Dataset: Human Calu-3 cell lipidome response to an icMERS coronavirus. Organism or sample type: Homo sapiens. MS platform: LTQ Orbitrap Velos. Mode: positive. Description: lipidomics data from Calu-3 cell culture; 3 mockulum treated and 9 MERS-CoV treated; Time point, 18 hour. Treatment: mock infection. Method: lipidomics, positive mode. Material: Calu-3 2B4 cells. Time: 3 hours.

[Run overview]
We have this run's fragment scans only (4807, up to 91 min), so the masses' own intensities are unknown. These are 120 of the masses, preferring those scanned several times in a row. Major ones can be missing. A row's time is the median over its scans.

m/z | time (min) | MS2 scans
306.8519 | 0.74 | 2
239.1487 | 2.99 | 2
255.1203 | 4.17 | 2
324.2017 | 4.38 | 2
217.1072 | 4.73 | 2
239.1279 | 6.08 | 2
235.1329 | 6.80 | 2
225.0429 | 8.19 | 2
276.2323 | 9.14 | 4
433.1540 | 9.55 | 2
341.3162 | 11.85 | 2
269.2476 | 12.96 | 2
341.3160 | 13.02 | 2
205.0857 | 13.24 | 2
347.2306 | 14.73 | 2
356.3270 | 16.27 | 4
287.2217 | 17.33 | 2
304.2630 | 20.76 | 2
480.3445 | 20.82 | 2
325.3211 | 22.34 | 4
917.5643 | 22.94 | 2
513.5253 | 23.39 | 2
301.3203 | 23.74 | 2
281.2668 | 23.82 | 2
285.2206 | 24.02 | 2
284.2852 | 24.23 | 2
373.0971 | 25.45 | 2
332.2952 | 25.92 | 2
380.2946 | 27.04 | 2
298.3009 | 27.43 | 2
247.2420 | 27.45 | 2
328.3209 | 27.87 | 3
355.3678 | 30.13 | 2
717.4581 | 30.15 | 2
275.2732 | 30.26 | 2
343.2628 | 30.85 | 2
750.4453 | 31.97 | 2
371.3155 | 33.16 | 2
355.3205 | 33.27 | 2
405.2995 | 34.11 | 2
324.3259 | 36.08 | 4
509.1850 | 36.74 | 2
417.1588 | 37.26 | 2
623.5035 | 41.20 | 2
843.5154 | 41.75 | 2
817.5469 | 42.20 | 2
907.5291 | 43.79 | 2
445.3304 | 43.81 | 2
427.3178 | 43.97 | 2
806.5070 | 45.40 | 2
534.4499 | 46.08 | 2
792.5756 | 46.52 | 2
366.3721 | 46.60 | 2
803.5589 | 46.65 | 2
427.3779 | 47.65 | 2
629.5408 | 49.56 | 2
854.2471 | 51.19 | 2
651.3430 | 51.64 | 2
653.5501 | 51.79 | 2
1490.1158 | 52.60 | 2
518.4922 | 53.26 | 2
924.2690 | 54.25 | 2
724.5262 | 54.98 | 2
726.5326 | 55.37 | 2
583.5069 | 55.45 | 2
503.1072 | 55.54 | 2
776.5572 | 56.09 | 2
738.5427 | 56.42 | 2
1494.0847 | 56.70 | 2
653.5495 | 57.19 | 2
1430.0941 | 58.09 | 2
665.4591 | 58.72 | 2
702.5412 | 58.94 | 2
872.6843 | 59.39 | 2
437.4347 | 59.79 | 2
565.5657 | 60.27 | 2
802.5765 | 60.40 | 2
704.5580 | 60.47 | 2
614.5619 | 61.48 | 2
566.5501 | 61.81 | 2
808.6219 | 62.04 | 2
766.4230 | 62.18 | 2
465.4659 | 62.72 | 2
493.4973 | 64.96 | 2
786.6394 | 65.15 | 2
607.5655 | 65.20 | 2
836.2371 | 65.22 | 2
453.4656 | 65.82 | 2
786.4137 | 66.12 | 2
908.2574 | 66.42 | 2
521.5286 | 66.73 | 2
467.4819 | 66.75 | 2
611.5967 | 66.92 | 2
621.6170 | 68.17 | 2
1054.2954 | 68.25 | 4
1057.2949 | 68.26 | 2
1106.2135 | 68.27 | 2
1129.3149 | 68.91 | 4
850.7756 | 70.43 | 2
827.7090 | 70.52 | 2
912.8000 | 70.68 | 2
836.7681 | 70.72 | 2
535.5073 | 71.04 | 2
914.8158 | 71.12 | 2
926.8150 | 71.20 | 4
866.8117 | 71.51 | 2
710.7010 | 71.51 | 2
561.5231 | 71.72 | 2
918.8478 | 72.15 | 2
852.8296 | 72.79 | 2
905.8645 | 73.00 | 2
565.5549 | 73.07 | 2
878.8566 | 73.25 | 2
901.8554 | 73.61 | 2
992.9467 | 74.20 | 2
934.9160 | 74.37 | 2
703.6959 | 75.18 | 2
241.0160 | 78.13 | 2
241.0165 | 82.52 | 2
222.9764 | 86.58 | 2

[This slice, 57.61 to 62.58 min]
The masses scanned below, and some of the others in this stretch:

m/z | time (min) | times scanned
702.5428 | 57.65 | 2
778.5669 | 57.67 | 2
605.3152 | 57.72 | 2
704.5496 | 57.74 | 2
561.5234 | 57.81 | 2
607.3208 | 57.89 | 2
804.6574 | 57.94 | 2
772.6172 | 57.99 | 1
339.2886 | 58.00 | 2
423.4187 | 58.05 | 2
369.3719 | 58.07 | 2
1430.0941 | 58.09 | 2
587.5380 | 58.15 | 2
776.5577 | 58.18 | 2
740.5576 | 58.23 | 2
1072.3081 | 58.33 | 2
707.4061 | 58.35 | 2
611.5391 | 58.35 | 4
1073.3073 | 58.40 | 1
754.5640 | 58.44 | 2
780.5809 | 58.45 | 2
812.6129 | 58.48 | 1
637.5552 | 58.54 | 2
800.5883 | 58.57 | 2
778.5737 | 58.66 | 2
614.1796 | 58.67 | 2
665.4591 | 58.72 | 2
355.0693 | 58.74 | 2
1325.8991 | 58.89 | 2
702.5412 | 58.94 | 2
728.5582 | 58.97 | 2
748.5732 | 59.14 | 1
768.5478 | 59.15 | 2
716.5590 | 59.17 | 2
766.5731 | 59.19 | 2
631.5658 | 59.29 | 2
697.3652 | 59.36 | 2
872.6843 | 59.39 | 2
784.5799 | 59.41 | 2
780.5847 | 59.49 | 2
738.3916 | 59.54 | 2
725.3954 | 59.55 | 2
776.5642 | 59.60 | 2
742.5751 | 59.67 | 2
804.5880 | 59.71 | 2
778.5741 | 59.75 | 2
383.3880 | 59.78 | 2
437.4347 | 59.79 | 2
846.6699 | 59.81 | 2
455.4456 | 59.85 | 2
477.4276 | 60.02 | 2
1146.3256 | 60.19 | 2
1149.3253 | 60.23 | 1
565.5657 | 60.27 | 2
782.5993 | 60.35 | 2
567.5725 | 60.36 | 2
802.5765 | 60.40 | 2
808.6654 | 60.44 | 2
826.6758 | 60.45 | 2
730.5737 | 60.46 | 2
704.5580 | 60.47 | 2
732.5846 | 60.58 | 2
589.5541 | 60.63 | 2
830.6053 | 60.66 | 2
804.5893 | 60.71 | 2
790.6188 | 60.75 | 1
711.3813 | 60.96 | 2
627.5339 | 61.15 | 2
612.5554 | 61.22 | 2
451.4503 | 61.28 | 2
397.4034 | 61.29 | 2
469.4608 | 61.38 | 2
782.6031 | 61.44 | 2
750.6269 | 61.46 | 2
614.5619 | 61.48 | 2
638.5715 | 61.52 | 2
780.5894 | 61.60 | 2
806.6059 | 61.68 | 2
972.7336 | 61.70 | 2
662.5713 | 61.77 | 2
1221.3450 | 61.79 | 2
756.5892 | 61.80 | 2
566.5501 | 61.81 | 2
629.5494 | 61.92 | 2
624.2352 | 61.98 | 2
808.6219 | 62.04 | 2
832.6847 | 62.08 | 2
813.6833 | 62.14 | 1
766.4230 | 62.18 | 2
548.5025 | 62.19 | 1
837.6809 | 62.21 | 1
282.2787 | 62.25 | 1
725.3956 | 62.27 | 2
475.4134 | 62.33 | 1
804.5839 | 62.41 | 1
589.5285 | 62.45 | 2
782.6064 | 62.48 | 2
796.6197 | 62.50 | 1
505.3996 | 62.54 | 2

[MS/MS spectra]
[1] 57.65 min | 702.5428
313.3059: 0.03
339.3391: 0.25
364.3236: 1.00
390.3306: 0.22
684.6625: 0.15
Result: The ion is C39H77NO7P+. This scan alone may not settle the call.

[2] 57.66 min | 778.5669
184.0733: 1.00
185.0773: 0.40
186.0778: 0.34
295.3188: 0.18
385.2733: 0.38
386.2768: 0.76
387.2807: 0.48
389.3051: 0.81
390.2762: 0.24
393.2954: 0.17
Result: No confident match or formula.

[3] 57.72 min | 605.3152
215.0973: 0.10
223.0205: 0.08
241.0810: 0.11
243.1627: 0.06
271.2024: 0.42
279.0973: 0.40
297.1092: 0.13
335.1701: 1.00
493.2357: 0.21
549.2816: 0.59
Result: The ion is C33H51O6P2+. This scan alone may not settle the call.

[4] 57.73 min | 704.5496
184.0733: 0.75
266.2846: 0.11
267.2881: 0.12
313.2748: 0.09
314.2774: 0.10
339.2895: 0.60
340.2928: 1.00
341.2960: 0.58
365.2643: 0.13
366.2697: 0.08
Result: Tentative composition C39H77NO7P+. What was isolated is the M+2 isotope of that ion. (p = 0.80)

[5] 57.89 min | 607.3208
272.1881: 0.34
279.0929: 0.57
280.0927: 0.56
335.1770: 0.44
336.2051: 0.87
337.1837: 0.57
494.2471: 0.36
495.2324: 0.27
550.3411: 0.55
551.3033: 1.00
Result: Tentative composition C33H51O6P2+. What was isolated is the M+2 isotope of that ion.

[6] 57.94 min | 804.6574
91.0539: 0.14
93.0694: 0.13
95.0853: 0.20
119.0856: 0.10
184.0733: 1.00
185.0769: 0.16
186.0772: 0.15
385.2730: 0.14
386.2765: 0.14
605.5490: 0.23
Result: Low-mass fragments fit 119.0856 C9H11+, 95.0853 C7H11+, 93.0694 C7H9+, 91.0539 C7H7+.

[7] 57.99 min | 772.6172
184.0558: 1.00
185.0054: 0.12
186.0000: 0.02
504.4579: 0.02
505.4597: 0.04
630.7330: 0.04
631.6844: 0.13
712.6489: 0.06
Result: Tentative composition C44H87NO7P+. This scan alone may not settle the call. Much of the strong signal is not assigned to this ion.

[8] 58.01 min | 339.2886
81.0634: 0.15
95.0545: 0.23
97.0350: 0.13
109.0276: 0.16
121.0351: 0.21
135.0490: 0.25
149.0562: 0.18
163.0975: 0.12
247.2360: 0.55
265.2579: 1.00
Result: The ion is C21H39O3+. This scan alone may not settle the call. Much of the strong signal is not assigned to this ion.

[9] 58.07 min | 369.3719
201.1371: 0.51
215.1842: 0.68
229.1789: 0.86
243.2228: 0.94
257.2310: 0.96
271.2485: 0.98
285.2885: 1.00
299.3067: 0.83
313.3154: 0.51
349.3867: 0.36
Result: Tentative composition C24H49O2+. This scan alone may not settle the call. Much of the strong signal is not assigned to this ion.

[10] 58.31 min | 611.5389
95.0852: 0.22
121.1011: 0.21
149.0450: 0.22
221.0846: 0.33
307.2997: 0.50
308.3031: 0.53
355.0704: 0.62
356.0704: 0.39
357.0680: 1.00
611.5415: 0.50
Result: Low-mass fragments fit 121.1011 C9H13+, 95.0852 C7H11+.

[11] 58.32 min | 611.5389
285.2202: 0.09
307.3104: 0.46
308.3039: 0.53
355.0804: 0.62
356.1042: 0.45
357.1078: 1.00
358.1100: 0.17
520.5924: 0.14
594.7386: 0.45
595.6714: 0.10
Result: Tentative composition C41H71O3+. This scan alone may not settle the call. Much of the strong signal is not assigned to this ion.

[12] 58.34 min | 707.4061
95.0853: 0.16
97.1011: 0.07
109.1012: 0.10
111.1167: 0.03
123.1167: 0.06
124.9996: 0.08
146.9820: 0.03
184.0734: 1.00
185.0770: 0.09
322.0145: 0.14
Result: Low-mass fragments fit 123.1167 C9H15+, 109.1012 C8H13+, 97.1011 C7H13+, 95.0853 C7H11+.

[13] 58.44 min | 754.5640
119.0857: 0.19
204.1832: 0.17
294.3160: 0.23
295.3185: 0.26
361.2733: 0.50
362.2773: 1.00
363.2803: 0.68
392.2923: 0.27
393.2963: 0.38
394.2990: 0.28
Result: Low-mass fragments fit 119.0857 C9H11+.

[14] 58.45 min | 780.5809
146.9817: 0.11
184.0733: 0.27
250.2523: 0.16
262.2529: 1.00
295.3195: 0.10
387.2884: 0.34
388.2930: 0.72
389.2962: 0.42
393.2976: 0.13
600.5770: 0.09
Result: Tentative composition C45H81NO7P+. What was isolated is the M+2 isotope of that ion. (p = 0.80)

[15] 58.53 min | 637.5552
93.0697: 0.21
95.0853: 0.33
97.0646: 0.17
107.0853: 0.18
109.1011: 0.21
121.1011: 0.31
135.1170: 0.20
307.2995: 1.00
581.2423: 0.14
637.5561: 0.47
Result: Tentative composition C43H73O3+.
Peak formulas, by exact mass: 93.0697: C7H9+; 95.0853: C7H11+; 97.0646: C6H9O+; 107.0853: C8H11+; 109.1011: C8H13+; 121.1011: C9H13+; 135.1170: C10H15+; 307.2995: C21H39O+; 637.5561: C43H73O3+ precursor

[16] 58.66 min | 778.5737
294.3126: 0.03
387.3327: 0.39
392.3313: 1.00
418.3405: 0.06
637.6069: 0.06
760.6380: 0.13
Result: The ion is C45H81NO7P+. (p = 0.97). Likely class: Glycerophospholipids. This scan alone may not settle the call.
Peak formulas, by exact mass: 392.3313: C28H42N+

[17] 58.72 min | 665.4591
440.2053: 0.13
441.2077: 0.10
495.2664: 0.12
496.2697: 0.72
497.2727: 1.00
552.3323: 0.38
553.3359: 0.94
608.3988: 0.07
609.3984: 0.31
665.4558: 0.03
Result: Tentative composition C42H64O4P+. What was isolated is the M+2 isotope of that ion.

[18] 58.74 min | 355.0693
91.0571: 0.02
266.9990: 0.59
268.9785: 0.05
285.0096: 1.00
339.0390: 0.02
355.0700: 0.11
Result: Likely siloxane background ion. (p = 0.95)

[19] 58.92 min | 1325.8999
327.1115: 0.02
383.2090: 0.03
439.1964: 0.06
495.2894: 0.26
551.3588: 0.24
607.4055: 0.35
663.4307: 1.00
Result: Tentative composition C84H127O8P2+. This ion alone may not settle the call. Much of the strong signal is not assigned to this ion.

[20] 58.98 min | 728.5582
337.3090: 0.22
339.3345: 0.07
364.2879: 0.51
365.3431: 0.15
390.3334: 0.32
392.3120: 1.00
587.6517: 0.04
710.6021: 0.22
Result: Tentative composition C41H79NO7P+. This scan alone may not settle the call.

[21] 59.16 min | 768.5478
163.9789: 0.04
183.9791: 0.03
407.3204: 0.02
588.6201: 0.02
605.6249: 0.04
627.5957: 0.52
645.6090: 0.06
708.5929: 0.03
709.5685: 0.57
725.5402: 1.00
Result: The ion is C41H80NNaO8P+. This scan alone may not settle the call.

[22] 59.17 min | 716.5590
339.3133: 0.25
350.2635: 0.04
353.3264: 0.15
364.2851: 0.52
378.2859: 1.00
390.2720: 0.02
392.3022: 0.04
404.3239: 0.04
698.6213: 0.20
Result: The ion is C40H79NO7P+. This scan alone may not settle the call.

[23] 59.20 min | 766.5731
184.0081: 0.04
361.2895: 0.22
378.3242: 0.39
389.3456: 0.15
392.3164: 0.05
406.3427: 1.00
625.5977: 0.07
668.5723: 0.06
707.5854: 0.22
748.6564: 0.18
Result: Tentative composition C44H81NO7P+. (p = 0.64).
Peak formulas, by exact mass: 361.2895: C27H37+; 392.3164: C24H42NO3+; 406.3427: C26H46O3+•; 668.5723: C40H79NO4P+ loss of C4H2O3

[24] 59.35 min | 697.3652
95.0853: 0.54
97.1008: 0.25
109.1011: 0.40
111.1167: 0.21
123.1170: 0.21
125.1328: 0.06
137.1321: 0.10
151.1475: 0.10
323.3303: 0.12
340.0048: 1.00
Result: Low-mass fragments fit 151.1475 C11H19+, 137.1321 C10H17+, 125.1328 C9H17+, 123.1170 C9H15+, 111.1167 C8H15+, 109.1011 C8H13+, 97.1008 C7H13+, 95.0853 C7H11+.

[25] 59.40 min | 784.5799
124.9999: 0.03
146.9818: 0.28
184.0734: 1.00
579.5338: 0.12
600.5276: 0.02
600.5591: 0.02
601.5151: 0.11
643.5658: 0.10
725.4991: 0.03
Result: Tentative composition C42H84NNaO8P+. This ion alone may not settle the call. (p = 0.70).
Peak formulas, by exact mass: 146.9818: C2H5NaO4P+; 601.5151: C37H70NaO4+

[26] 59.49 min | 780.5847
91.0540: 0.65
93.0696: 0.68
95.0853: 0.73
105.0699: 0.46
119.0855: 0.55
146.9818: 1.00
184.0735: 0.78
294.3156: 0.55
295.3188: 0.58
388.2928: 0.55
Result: Low-mass fragments fit 119.0855 C9H11+, 105.0699 C8H9+, 95.0853 C7H11+, 93.0696 C7H9+, 91.0540 C7H7+. Commonly read as 91.0540 (benzyl or tropylium), though other structures fit.

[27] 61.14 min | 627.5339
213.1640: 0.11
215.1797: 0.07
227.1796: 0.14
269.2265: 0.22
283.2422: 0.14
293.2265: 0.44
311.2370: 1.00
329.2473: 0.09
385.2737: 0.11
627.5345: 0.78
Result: The ion is C41H71O4+. (p = 0.99). Likely class: Glycerolipids.
Peak formulas, by exact mass: 213.1640: C16H21+; 215.1797: C16H23+; 227.1796: C17H23+; 269.2265: C20H29+; 283.2422: C21H31+; 293.2265: C22H29+; 311.2370: C22H31O+; 329.2473: C22H33O2+; 385.2737: C25H37O3+; 627.5345: C41H71O4+ precursor

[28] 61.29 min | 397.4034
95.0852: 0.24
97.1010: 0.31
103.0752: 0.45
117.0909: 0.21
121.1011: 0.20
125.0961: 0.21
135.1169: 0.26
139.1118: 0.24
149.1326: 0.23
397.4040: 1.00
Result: Tentative composition C26H53O2+. (p = 0.85). Likely class: Fatty Acyls.
Peak formulas, by exact mass: 95.0852: C7H11+; 97.1010: C7H13+; 103.0752: C5H11O2+; 117.0909: C6H13O2+; 121.1011: C9H13+; 125.0961: C8H13O+; 135.1169: C10H15+; 139.1118: C9H15O+; 149.1326: C11H17+; 397.4040: C26H53O2+ precursor

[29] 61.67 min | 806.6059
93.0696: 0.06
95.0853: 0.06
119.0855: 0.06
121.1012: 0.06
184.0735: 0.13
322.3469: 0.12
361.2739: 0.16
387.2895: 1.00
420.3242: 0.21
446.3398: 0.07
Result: The ion is C47H85NO7P+. (p = 0.99). Likely class: Glycerophospholipids.
Peak formulas, by exact mass: 93.0696: C7H9+; 95.0853: C7H11+; 119.0855: C9H11+; 121.1012: C9H13+; 184.0735: C5H15NO4P+; 322.3469: C22H44N+; 361.2739: C23H37O3+; 387.2895: C25H39O3+; 420.3242: C22H47NO4P+; 446.3398: C24H49NO4P+

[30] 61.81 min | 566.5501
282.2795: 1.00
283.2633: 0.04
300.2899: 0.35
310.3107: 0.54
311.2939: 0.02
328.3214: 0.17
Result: Likely formula C36H71NO3 ([M+H]+, ion C36H72NO3+). (p = 0.99). Likely class: Fatty Acyls.
Peak formulas, by exact mass: 282.2795: C18H36NO+; 300.2899: C18H38NO2+; 310.3107: C20H40NO+; 328.3214: C20H42NO2+
Ranked candidates for C36H71NO3 [M+H]+: N-hexadecanoyl-N-(2-hydroxyethyl)octadecanamide, CCCCCCCCCCCCCCCCCC(=O)N(CCO)C(=O)CCCCCCCCCCCCCCC: 0.06; CCCCCCCCCCCCCCCCCC(=O)NCCOC(=O)CCCCCCCCCCCCCCC (in silico): 0.03; CCCCCCCCCCCCCCCCCC(=O)OCCNC(=O)CCCCCCCCCCCCCCC (in silico): 0.03; none of these: 0.88

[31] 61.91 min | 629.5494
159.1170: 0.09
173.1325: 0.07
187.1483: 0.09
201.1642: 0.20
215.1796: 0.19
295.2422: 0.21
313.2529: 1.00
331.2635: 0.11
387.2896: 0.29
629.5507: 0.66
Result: The ion is C41H73O4+. (p = 1.00). Likely class: Glycerolipids.
Peak formulas, by exact mass: 159.1170: C12H15+; 173.1325: C13H17+; 187.1483: C14H19+; 201.1642: C15H21+; 215.1796: C16H23+; 295.2422: C22H31+; 313.2529: C22H33O+; 331.2635: C22H35O2+; 387.2896: C25H39O3+; 629.5507: C41H73O4+ precursor

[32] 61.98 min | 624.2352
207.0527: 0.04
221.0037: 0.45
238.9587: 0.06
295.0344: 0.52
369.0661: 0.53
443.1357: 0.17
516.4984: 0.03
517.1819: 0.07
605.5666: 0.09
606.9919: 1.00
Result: Likely siloxane background ion. This scan alone may not settle the call. (p = 0.93)

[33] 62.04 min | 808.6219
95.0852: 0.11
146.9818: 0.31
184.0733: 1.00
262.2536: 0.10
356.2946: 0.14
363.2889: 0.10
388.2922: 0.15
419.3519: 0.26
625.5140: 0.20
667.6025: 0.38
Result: Tentative composition C47H87NO7P+. (p = 0.84). Likely class: Glycerophospholipids.
Peak formulas, by exact mass: 95.0852: C7H11+; 184.0733: C5H15NO4P+; 262.2536: C18H32N+; 356.2946: C24H38NO+; 363.2889: C23H39O3+; 419.3519: C27H47O3+; 667.6025: C45H79O3+

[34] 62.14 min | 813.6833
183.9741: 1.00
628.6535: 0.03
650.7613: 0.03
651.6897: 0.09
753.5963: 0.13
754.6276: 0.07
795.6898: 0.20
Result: Tentative composition C47H94N2O6P+. This scan alone may not settle the call.

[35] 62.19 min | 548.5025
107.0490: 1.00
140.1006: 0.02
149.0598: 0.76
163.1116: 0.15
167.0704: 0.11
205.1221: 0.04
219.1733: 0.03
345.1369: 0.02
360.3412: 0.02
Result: Likely Irganox 1076, CCCCCCCCCCCCCCCCCCOC(=O)CCc1cc(C(C)(C)C)c(O)c(C(C)(C)C)c1 or a close isomer (C35H62O3, [M+NH4]+). (p = 0.82). Likely class: Fatty Acyls.
Peak formulas, by exact mass: 107.0490: C7H7O+; 149.0598: C9H9O2+; 163.1116: C11H15O+; 167.0704: C9H11O3+

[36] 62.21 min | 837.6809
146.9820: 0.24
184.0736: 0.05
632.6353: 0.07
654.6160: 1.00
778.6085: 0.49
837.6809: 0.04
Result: Likely the lipid SM 42:1;O2 (C47H95N2O6P, [M+Na]+). (p = 0.83).
Peak formulas, by exact mass: 146.9820: C2H5NaO4P+; 632.6353: C42H82NO2+; 778.6085: C44H86NNaO6P+ loss of C3H9N; 837.6809: C47H95N2NaO6P+ precursor

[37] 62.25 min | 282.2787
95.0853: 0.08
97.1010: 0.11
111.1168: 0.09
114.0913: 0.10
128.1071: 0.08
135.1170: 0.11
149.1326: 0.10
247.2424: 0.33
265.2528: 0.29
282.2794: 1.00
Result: Tentatively the lipid FA 18:1 amide (C18H35NO, [M+H]+). (p = 0.61).
Peak formulas, by exact mass: 95.0853: C7H11+; 97.1010: C7H13+; 111.1168: C8H15+; 114.0913: C6H12NO+; 128.1071: C7H14NO+; 135.1170: C10H15+; 149.1326: C11H17+; 247.2424: C18H31+ loss of H2O + NH3; 265.2528: C18H33O+ loss of NH3; 282.2794: C18H36NO+ precursor

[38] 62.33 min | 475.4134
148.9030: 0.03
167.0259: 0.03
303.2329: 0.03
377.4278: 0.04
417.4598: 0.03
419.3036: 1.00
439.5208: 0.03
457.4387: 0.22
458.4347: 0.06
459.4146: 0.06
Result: Tentative composition C31H55O3+. This scan alone may not settle the call. Much of the strong signal is not assigned to this ion.

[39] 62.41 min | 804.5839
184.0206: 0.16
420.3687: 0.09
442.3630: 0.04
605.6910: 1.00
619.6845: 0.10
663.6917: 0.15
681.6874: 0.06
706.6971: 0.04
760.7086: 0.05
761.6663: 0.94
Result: Tentative composition C45H84NNaO7P+. This scan alone may not settle the call. Much of the strong signal is not assigned to this ion.

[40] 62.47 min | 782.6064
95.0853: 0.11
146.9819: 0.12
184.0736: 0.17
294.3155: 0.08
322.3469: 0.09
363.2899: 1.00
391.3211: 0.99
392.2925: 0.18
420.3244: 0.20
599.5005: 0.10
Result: The ion is C45H85NO7P+. (p = 0.99). Likely class: Glycerophospholipids.
Peak formulas, by exact mass: 95.0853: C7H11+; 184.0736: C5H15NO4P+; 294.3155: C20H40N+; 322.3469: C22H44N+; 363.2899: C23H39O3+; 391.3211: C25H43O3+; 392.2925: C20H43NO4P+

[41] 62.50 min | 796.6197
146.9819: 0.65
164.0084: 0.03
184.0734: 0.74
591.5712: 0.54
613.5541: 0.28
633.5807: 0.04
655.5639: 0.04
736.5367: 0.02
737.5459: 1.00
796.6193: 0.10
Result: Tentative composition C44H88NNaO7P+. (p = 0.80). Likely class: Glycerophospholipids.
Peak formulas, by exact mass: 146.9819: C2H5NaO4P+; 737.5459: C41H79NaO7P+ loss of C3H9N; 796.6193: C44H88NNaO7P+ precursor

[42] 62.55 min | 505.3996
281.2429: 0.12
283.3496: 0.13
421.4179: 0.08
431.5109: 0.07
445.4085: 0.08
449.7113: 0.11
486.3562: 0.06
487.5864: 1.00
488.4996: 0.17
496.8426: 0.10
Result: Tentative composition C30H53N2O4+. This scan alone may not settle the call.

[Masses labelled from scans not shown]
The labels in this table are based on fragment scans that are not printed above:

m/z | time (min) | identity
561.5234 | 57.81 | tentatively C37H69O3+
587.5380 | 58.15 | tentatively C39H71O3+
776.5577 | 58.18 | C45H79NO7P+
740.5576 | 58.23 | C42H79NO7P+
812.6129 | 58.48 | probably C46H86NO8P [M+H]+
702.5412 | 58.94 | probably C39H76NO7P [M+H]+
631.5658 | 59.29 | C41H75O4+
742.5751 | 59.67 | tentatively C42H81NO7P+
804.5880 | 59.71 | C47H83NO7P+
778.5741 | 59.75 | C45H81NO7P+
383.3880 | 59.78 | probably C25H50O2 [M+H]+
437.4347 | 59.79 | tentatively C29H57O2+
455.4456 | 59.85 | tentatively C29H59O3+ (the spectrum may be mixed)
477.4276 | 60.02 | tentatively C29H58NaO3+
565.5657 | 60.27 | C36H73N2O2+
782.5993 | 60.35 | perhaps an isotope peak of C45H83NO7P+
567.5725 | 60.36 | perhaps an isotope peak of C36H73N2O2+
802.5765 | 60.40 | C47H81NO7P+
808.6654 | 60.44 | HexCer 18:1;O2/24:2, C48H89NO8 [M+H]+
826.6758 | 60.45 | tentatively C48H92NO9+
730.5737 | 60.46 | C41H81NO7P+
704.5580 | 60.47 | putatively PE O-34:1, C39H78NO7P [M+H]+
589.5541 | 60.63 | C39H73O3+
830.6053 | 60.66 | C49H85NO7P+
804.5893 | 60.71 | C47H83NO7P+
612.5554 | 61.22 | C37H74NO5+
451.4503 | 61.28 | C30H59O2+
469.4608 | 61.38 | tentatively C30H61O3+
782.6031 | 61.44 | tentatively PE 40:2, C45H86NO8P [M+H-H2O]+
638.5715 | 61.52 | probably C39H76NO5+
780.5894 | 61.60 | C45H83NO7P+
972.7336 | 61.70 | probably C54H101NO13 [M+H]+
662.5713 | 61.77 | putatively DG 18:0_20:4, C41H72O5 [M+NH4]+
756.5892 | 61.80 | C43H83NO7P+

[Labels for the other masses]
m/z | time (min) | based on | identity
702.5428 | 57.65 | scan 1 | probably C39H77NO7P+
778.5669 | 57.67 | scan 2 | unassigned
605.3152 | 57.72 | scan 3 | probably C33H51O6P2+
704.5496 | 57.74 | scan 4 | perhaps an isotope peak of C39H77NO7P+
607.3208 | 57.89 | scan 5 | perhaps an isotope peak of C33H51O6P2+
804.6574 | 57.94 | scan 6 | unassigned
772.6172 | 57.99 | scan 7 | tentatively C44H87NO7P+ (the spectrum may be mixed)
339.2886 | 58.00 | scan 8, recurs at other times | probably C21H39O3+ (the spectrum may be mixed) (perhaps background, or a peak's tail)
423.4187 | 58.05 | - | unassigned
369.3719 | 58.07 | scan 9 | tentatively C24H49O2+ (the spectrum may be mixed)
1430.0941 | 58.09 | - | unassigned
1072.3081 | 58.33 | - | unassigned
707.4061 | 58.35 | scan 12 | unassigned
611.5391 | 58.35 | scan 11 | tentatively C41H71O3+ (the spectrum may be mixed)
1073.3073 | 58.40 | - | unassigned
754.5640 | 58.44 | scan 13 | unassigned
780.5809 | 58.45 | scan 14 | perhaps an isotope peak of C45H81NO7P+
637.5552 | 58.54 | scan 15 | tentatively C43H73O3+
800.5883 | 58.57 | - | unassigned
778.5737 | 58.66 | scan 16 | probably C45H81NO7P+
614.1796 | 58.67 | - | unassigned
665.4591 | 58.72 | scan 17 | perhaps an isotope peak of C42H64O4P+
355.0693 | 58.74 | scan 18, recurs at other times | probably a siloxane background ion (perhaps background, or a peak's tail)
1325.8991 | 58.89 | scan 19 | tentatively C84H127O8P2+ (the spectrum may be mixed)
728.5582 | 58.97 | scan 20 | tentatively C41H79NO7P+
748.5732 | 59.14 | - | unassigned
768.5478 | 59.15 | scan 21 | probably C41H80NNaO8P+
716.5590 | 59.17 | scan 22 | probably C40H79NO7P+
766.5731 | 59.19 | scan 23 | tentatively C44H81NO7P+
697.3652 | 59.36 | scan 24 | unassigned
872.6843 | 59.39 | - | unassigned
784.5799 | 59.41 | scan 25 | tentatively C42H84NNaO8P+
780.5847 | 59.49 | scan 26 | unassigned
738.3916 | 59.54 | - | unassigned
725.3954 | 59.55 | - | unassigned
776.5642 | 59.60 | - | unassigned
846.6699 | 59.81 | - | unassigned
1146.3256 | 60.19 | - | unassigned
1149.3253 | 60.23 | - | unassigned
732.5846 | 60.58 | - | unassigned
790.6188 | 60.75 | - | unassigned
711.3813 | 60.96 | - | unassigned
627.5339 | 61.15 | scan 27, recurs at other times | C41H71O4+ (perhaps background, or a peak's tail)
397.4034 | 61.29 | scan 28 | tentatively C26H53O2+
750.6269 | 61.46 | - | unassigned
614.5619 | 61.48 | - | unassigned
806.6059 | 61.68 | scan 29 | C47H85NO7P+
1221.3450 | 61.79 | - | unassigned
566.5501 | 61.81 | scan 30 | probably C36H71NO3 [M+H]+
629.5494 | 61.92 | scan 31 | C41H73O4+
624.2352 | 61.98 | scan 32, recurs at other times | probably a siloxane background ion (perhaps background, or a peak's tail)
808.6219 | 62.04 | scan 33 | tentatively C47H87NO7P+
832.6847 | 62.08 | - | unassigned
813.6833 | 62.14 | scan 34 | tentatively C47H94N2O6P+
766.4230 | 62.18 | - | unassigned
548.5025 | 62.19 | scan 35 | likely Irganox 1076 or an isomer, C35H62O3 [M+NH4]+, usually a lab contaminant
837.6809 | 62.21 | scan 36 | likely SM 42:1;O2, C47H95N2O6P [M+Na]+
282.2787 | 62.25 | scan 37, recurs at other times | tentatively FA 18:1 amide, C18H35NO [M+H]+, usually a lab contaminant (perhaps background, or a peak's tail)
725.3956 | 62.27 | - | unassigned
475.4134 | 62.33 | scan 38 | tentatively C31H55O3+ (the spectrum may be mixed)
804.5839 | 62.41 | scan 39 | tentatively C45H84NNaO7P+ (the spectrum may be mixed)
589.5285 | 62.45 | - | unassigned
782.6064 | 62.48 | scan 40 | C45H85NO7P+
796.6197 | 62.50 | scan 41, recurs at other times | tentatively C44H88NNaO7P+ (perhaps background, or a peak's tail)
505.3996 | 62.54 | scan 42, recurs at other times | tentatively C30H53N2O4+ (perhaps background, or a peak's tail)